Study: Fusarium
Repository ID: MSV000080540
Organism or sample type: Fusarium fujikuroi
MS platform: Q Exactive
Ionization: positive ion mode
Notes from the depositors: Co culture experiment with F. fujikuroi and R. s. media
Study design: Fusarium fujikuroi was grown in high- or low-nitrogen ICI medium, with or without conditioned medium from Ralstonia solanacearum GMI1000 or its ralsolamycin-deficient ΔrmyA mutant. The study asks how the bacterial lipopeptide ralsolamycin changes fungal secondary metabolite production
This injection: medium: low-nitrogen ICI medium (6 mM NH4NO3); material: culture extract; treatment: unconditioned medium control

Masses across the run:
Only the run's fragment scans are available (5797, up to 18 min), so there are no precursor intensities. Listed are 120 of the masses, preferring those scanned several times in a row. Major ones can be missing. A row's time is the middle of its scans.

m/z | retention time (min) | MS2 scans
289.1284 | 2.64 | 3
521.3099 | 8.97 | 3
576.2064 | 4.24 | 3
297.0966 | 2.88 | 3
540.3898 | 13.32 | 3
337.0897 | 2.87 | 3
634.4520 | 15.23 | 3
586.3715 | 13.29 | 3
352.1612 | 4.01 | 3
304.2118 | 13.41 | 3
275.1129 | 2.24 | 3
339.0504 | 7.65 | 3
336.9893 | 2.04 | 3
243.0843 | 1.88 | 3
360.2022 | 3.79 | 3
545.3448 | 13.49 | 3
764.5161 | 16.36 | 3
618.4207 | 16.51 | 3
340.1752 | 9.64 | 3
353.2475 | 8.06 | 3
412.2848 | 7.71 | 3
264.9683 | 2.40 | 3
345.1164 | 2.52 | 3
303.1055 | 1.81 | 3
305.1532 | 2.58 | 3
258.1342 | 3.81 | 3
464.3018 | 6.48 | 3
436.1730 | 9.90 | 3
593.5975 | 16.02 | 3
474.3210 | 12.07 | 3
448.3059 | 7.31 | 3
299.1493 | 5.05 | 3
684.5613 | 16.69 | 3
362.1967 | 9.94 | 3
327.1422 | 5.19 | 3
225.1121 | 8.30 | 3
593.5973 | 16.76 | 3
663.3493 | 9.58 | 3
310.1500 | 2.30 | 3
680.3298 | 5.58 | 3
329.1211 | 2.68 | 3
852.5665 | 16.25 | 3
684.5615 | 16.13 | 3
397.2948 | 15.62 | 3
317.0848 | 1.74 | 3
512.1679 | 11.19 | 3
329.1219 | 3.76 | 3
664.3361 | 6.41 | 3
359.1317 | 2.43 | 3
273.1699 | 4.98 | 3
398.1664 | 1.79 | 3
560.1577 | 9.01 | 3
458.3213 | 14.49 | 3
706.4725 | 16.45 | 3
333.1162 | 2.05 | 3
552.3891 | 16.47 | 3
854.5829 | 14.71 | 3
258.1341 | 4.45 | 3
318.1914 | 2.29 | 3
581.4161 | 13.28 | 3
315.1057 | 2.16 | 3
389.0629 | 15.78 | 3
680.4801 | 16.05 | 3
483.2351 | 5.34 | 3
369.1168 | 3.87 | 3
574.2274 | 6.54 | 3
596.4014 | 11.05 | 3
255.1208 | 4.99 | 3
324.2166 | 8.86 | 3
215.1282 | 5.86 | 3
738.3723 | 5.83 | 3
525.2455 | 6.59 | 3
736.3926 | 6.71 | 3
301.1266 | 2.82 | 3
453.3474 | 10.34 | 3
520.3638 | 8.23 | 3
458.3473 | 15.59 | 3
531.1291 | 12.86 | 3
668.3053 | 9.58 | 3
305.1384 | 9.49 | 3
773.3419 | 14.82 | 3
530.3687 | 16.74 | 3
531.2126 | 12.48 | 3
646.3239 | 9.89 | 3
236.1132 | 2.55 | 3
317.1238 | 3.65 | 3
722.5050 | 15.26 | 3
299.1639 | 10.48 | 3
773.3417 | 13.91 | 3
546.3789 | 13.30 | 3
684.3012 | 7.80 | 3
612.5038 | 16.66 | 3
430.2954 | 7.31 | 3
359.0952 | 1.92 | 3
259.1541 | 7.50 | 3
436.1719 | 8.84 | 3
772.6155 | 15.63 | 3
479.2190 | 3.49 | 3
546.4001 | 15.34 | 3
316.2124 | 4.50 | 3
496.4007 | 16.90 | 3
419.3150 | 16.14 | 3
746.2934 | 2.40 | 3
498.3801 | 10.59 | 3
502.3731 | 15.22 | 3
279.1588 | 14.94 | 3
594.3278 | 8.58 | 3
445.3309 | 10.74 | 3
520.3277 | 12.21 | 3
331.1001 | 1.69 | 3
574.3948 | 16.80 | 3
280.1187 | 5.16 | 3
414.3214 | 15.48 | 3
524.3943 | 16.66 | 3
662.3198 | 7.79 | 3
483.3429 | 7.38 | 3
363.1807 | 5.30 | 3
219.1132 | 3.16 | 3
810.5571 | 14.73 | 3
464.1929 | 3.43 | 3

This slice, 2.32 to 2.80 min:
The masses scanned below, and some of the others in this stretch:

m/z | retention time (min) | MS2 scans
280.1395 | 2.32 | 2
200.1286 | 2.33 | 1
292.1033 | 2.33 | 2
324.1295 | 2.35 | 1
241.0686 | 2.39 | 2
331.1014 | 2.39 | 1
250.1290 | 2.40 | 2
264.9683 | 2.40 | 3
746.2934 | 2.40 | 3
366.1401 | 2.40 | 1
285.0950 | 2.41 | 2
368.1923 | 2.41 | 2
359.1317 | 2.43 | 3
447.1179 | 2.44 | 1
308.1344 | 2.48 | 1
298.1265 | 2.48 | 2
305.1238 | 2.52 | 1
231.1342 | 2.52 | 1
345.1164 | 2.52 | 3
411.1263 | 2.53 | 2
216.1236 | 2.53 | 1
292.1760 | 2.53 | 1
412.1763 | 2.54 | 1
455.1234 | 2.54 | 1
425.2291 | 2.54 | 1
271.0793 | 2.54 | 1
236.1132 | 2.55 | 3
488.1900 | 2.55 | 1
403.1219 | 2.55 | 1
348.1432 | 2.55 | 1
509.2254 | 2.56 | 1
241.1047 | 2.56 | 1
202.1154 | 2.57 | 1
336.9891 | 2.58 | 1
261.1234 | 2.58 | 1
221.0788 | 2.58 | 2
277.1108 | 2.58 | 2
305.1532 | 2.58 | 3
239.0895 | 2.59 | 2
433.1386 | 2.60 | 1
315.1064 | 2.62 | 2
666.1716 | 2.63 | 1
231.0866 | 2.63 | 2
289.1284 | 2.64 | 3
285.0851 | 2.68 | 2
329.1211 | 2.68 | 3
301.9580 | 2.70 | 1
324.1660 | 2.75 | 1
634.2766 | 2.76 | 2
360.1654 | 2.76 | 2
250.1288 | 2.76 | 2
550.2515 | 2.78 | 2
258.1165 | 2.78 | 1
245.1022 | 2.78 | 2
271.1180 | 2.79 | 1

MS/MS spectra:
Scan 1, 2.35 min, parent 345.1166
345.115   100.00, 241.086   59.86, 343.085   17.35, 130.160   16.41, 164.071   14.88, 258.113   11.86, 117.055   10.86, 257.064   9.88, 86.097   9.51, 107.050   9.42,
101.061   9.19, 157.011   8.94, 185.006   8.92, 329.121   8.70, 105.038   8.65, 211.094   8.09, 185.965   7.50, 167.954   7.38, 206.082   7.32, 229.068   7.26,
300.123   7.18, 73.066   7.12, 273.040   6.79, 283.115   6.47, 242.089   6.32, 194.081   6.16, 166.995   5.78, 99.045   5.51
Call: Reads as calcium adduct ion (CaC13H25N2O4S+).

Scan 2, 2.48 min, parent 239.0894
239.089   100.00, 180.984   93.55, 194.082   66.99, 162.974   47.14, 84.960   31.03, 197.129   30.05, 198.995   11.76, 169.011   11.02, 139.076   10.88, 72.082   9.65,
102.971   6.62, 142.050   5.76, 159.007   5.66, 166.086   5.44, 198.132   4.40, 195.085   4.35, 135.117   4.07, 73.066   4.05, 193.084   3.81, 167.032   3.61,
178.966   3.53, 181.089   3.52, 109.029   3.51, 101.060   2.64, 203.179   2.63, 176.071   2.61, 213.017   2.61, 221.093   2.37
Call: Unassigned.

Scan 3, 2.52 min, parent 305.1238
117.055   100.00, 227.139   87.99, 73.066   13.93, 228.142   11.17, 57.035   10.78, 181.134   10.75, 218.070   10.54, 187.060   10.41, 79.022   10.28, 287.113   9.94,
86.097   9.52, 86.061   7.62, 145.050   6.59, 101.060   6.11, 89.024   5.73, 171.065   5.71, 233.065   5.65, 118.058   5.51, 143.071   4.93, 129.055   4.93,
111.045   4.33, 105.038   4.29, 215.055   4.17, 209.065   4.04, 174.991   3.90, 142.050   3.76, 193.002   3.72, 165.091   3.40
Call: By mass alone: 117.055 C5H9O3+, 101.060 C5H9O2+, 89.024 C3H5O3+, 86.097 C5H12N+, 86.061 C4H8NO+, 73.066 C4H9O+, 57.035 C3H5O+.

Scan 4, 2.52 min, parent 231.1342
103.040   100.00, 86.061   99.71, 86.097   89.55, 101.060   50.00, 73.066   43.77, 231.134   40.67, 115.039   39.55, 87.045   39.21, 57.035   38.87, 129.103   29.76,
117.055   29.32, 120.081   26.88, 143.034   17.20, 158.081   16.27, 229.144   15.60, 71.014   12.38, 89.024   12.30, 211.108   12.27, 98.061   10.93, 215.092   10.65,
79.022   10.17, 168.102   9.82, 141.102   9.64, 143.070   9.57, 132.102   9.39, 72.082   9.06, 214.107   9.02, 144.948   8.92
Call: Ion formula C10H19N2O4+; adduct and structure open. Likely class: Carboxylic acids and derivatives.
Fragment ions: 231.134: C10H19N2O4+ (precursor); 214.107: C10H16NO4+ (loss of NH3); 168.102: C9H14NO2+ (loss of CH5NO2); 158.081: C7H12NO3+ (loss of C3H7NO); 143.070: C7H11O3+ (loss of C3H8N2O); 143.034: C6H7O4+ (loss of C4H12N2); 141.102: C7H13N2O+ (loss of C3H6O3); 132.102: C6H14NO2+ (loss of C4H5NO2); 129.103: C6H13N2O+; 120.081: C8H10N+; 117.055: C5H9O3+; 115.039: C5H7O3+; 103.040: C4H7O3+; 101.060: C5H9O2+; 98.061: C5H8NO+; 89.024: C3H5O3+; 87.045: C4H7O2+; 86.097: C5H12N+; 86.061: C4H8NO+; 73.066: C4H9O+; 72.082: C4H10N+; 71.014: C3H3O2+; 57.035: C3H5O+

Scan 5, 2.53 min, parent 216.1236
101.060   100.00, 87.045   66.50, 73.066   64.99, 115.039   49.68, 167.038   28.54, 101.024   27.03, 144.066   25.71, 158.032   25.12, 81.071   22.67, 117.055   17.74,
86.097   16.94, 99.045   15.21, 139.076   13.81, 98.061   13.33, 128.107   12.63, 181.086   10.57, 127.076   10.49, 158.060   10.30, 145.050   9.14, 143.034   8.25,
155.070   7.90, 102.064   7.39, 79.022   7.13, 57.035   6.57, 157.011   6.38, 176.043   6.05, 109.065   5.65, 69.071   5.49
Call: Ion formula probably C10H18NO4+. The call may need more than this one scan.
Fragment ions: 181.086: C10H13O3+ (loss of H2O + NH3); 155.070: C8H11O3+ (loss of C2H7NO); 145.050: C6H9O4+ (loss of C4H9N); 144.066: C6H10NO3+ (loss of C4H8O); 143.034: C6H7O4+ (loss of C4H11N); 139.076: C8H11O2+ (loss of C2H7NO2); 128.107: C7H14NO+ (loss of C3H4O3); 127.076: C7H11O2+ (loss of C3H7NO2); 117.055: C5H9O3+ (loss of C5H9NO); 115.039: C5H7O3+; 109.065: C7H9O+; 101.060: C5H9O2+; 101.024: C4H5O3+; 99.045: C5H7O2+; 98.061: C5H8NO+; 87.045: C4H7O2+; 86.097: C5H12N+; 81.071: C6H9+; 73.066: C4H9O+; 69.071: C5H9+; 57.035: C3H5O+

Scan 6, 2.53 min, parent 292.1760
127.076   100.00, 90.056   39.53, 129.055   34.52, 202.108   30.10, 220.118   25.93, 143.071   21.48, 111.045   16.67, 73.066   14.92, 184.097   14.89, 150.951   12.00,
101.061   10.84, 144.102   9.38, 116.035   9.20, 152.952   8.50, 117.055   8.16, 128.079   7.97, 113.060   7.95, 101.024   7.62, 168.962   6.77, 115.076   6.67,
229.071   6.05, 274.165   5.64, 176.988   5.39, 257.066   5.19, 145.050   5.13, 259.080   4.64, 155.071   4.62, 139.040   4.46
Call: Ranked ion formulas (unconfirmed): C13H26NO6+ 0.85. The first would be C13H25NO6 as [M+H]+. Assuming C13H26NO6+: assigned product ions: 274.165 C13H24NO5+, 220.118 C9H18NO5+, 202.108 C9H16NO4+, 155.071 C8H11O3+, 145.050 C6H9O4+, 144.102 C7H14NO2+, 143.071 C7H11O3+, 139.040 C7H7O3+, 129.055 C6H9O3+, 127.076 C7H11O2+, 117.055 C5H9O3+, 116.035 C4H6NO3+, 115.076 C6H11O2+, 113.060 C6H9O2+, 111.045 C6H7O2+, 101.061 C5H9O2+, 101.024 C4H5O3+, 90.056 C3H8NO2+, 73.066 C4H9O+.

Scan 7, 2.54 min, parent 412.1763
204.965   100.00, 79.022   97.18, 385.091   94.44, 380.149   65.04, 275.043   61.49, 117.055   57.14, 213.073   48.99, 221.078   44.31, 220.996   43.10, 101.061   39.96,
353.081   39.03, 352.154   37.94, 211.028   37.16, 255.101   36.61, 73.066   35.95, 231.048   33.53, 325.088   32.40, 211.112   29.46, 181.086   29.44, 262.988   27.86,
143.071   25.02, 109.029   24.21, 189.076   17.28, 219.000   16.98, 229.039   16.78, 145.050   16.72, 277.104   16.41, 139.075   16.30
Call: Ion formula probably C23H26NO6+. This scan alone may not settle the call.

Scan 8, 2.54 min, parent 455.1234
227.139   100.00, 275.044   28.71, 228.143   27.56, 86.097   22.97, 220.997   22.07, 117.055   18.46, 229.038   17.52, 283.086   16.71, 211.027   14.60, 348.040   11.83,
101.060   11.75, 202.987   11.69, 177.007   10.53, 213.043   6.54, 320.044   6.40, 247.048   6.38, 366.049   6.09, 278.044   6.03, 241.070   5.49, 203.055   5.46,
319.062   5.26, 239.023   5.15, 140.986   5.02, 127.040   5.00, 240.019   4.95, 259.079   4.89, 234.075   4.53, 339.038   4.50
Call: Ranked ion formulas (unconfirmed): C18H23N4O8S+ 0.14. By mass alone: 117.055 C5H9O3+, 101.060 C5H9O2+, 86.097 C5H12N+. Commonly read as 86.097 (leucine or isoleucine immonium), though other structures fit.

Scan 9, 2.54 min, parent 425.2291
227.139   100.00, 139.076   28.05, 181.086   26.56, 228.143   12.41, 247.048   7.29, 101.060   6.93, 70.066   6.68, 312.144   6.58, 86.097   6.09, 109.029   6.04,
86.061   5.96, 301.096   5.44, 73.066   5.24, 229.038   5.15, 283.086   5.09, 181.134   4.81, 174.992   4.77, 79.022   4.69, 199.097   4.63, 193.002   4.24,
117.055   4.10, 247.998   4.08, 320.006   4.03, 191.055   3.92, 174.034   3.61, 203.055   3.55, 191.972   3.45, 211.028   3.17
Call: By mass alone: 109.029 C6H5O2+, 101.060 C5H9O2+, 86.097 C5H12N+, 86.061 C4H8NO+, 73.066 C4H9O+, 70.066 C4H8N+.

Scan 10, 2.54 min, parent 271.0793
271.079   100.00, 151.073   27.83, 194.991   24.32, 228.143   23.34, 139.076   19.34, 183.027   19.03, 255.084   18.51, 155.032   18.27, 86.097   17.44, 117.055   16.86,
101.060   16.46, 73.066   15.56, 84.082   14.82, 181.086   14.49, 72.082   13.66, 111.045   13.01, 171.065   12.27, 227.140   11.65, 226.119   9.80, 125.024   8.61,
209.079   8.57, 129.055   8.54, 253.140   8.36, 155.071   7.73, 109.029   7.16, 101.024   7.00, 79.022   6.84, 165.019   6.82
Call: By mass alone: 117.055 C5H9O3+, 101.060 C5H9O2+, 101.024 C4H5O3+, 84.082 C5H10N+, 73.066 C4H9O+. Commonly read as 84.082 (lysine or pipecolate immonium), though other structures fit.

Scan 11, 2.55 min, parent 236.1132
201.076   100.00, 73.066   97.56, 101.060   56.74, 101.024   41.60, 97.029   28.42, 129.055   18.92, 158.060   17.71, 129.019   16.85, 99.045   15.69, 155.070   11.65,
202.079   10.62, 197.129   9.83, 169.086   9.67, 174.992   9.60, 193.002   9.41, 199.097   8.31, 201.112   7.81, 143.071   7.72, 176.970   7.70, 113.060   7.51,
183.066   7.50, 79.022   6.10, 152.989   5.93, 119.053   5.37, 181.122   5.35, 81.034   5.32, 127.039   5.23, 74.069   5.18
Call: Likely formula C9H14O6 ([M+NH4]+, ion C9H18NO6+).
Fragment ions: 201.076: C9H13O5+ (loss of H2O + NH3); 183.066: C9H11O4+ (loss of 2 H2O + NH3); 155.070: C8H11O3+; 143.071: C7H11O3+ (loss of C2H7NO3); 129.055: C6H9O3+; 129.019: C5H5O4+; 127.039: C6H7O3+; 113.060: C6H9O2+; 101.060: C5H9O2+; 101.024: C4H5O3+; 99.045: C5H7O2+; 97.029: C5H5O2+; 81.034: C5H5O+; 73.066: C4H9O+

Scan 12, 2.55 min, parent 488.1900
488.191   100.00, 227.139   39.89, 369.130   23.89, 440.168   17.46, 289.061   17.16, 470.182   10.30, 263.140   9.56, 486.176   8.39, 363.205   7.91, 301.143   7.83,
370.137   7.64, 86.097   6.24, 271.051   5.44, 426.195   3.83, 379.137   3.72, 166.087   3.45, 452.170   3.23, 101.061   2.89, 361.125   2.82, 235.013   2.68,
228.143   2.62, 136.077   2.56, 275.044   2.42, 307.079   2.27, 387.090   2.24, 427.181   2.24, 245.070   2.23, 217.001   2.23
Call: Precursor loses H2O to 470.182. By mass alone: 136.077 C8H10NO+, 101.061 C5H9O2+, 86.097 C5H12N+. Commonly read as 86.097 (leucine or isoleucine immonium), though other structures fit.

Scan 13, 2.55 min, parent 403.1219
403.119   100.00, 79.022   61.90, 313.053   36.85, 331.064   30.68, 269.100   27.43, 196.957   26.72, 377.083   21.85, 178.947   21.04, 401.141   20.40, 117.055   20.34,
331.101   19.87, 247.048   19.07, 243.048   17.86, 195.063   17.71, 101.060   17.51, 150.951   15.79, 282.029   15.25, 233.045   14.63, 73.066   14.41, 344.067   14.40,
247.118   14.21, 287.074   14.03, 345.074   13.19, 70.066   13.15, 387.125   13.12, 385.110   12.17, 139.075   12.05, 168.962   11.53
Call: By mass alone: 117.055 C5H9O3+, 101.060 C5H9O2+, 73.066 C4H9O+, 70.066 C4H8N+. Commonly read as 70.066 (proline immonium), though other structures fit.

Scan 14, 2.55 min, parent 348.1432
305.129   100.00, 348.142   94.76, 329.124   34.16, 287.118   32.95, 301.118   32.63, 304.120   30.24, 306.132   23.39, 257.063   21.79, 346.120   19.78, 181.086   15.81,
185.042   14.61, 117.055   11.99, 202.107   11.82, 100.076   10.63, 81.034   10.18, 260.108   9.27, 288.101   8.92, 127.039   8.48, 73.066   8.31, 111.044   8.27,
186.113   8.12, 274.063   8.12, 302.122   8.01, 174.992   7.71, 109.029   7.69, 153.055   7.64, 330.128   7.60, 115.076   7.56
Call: By mass alone: 117.055 C5H9O3+, 109.029 C6H5O2+, 100.076 C5H10NO+, 81.034 C5H5O+, 73.066 C4H9O+.

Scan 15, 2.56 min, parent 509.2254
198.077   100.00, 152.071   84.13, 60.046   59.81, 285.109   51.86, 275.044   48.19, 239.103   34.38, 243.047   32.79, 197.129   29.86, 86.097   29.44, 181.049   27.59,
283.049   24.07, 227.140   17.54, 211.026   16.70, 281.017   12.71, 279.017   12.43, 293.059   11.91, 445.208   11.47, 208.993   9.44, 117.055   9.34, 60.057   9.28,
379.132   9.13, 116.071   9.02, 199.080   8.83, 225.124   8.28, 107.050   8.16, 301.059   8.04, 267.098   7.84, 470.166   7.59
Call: By mass alone: 117.055 C5H9O3+, 116.071 C5H10NO2+, 107.050 C7H7O+, 86.097 C5H12N+, 60.046 C2H6NO+. Commonly read as 86.097 (leucine or isoleucine immonium), though other structures fit.

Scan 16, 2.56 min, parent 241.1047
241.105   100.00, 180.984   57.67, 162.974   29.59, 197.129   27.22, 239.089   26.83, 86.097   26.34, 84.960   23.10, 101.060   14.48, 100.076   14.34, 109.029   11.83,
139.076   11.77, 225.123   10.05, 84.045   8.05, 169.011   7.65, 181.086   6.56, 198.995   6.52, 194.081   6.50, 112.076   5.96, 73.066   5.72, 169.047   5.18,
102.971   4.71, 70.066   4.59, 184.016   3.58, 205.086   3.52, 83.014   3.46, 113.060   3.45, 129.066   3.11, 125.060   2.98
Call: By mass alone: 101.060 C5H9O2+, 73.066 C4H9O+.

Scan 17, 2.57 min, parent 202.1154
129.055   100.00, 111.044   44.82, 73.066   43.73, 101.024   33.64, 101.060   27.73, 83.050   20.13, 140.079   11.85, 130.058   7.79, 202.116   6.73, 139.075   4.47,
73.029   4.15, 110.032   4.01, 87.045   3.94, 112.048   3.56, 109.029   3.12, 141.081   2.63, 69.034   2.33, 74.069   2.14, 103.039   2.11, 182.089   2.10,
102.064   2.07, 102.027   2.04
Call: Ion formula C10H17O4+; adduct and structure open. What was isolated is the M+1 isotope of that ion.

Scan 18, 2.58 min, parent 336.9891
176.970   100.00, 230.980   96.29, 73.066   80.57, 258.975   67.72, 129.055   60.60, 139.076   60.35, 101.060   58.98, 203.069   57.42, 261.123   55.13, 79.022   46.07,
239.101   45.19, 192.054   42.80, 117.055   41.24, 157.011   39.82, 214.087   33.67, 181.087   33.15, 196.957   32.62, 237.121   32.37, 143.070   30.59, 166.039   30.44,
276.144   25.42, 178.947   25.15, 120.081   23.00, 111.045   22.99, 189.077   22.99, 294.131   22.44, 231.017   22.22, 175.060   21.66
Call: Reads as inorganic or metal-containing ion. This scan alone may not settle the call.

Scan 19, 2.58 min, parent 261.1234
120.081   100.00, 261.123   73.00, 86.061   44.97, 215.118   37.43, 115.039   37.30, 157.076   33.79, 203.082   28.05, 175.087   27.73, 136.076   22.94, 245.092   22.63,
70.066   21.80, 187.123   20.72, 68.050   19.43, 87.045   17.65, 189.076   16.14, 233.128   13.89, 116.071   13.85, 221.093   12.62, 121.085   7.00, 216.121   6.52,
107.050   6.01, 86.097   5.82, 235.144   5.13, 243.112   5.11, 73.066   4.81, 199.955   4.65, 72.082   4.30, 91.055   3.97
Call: Ion formula probably C14H17N2O3+.
Fragment ions: 261.123: C14H17N2O3+ (precursor); 245.092: C13H13N2O3+ (loss of CH4); 233.128: C13H17N2O2+ (loss of CO); 221.093: C11H13N2O3+ (loss of C3H4); 215.118: C13H15N2O+ (loss of CH2O2); 203.082: C11H11N2O2+ (loss of C3H6O); 187.123: C12H15N2+ (loss of C2H2O3); 175.087: C10H11N2O+ (loss of C4H6O2); 157.076: C10H9N2+; 136.076: C8H10NO+; 120.081: C8H10N+; 116.071: C5H10NO2+; 115.039: C5H7O3+; 107.050: C7H7O+; 87.045: C4H7O2+; 86.097: C5H12N+; 86.061: C4H8NO+; 73.066: C4H9O+; 72.082: C4H10N+; 70.066: C4H8N+; 68.050: C4H6N+

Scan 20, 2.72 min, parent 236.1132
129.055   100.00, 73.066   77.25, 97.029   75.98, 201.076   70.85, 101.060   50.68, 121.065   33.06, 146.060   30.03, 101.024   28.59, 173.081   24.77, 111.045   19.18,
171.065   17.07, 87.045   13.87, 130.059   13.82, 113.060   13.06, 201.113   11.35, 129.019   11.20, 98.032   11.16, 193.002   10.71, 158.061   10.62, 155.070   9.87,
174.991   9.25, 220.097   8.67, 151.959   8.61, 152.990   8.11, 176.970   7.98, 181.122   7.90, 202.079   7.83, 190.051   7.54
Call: Ion formula C9H18NO6+; adduct and structure open.
Fragment ions: 201.076: C9H13O5+ (loss of H2O + NH3); 173.081: C8H13O4+ (loss of CH5NO2); 171.065: C8H11O4+; 155.070: C8H11O3+; 129.055: C6H9O3+; 129.019: C5H5O4+; 121.065: C8H9O+; 113.060: C6H9O2+; 111.045: C6H7O2+; 101.060: C5H9O2+; 101.024: C4H5O3+; 97.029: C5H5O2+; 87.045: C4H7O2+; 73.066: C4H9O+

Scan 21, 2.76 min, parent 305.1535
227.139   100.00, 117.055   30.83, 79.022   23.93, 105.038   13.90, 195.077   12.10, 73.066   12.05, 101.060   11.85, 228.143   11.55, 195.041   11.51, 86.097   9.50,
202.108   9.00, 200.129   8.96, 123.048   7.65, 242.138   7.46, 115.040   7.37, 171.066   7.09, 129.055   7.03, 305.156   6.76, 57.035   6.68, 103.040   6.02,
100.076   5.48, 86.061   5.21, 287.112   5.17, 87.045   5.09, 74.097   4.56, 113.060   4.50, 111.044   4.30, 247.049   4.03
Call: Ranked ion formulas (unconfirmed): C13H25N2O4S+ 0.16. By mass alone: 117.055 C5H9O3+, 115.040 C5H7O3+, 103.040 C4H7O3+, 101.060 C5H9O2+, 100.076 C5H10NO+, 87.045 C4H7O2+, 86.097 C5H12N+, 86.061 C4H8NO+, 73.066 C4H9O+, 57.035 C3H5O+.

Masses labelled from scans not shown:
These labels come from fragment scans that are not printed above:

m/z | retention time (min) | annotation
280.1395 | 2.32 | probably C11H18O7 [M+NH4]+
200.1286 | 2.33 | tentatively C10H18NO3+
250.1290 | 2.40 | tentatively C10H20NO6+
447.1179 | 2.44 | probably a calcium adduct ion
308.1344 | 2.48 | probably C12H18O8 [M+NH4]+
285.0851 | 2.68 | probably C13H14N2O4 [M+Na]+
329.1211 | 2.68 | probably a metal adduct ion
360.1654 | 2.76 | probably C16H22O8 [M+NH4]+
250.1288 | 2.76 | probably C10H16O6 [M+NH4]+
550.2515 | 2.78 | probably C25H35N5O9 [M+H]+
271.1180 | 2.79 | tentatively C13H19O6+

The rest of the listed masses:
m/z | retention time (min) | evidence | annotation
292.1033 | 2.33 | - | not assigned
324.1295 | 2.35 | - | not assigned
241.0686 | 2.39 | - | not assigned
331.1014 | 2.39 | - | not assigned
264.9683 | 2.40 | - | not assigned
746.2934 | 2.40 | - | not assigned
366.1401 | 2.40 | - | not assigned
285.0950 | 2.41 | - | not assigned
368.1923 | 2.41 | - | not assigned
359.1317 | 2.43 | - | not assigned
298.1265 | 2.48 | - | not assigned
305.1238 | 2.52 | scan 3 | not assigned
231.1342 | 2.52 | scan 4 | C10H19N2O4+
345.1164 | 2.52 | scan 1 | probably a calcium adduct ion
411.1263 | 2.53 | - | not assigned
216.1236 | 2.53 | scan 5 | tentatively C10H18NO4+
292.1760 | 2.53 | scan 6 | not assigned
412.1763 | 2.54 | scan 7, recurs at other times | tentatively C23H26NO6+ (perhaps background, or a peak's tail)
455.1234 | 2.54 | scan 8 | not assigned
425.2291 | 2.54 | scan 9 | not assigned
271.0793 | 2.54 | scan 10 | not assigned
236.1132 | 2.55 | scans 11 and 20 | probably C9H14O6 [M+NH4]+
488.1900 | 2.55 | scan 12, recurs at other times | not assigned (perhaps background, or a peak's tail)
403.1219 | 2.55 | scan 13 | not assigned
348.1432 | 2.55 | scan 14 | not assigned
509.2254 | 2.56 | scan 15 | not assigned
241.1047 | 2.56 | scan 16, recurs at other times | not assigned (perhaps background, or a peak's tail)
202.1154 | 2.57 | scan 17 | perhaps an isotope peak of C10H17O4+
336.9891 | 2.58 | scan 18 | probably an inorganic or metal-containing ion
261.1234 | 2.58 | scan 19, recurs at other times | tentatively C14H17N2O3+ (perhaps background, or a peak's tail)
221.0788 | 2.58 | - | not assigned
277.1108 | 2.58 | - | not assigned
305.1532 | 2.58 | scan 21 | not assigned
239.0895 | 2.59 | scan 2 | not assigned
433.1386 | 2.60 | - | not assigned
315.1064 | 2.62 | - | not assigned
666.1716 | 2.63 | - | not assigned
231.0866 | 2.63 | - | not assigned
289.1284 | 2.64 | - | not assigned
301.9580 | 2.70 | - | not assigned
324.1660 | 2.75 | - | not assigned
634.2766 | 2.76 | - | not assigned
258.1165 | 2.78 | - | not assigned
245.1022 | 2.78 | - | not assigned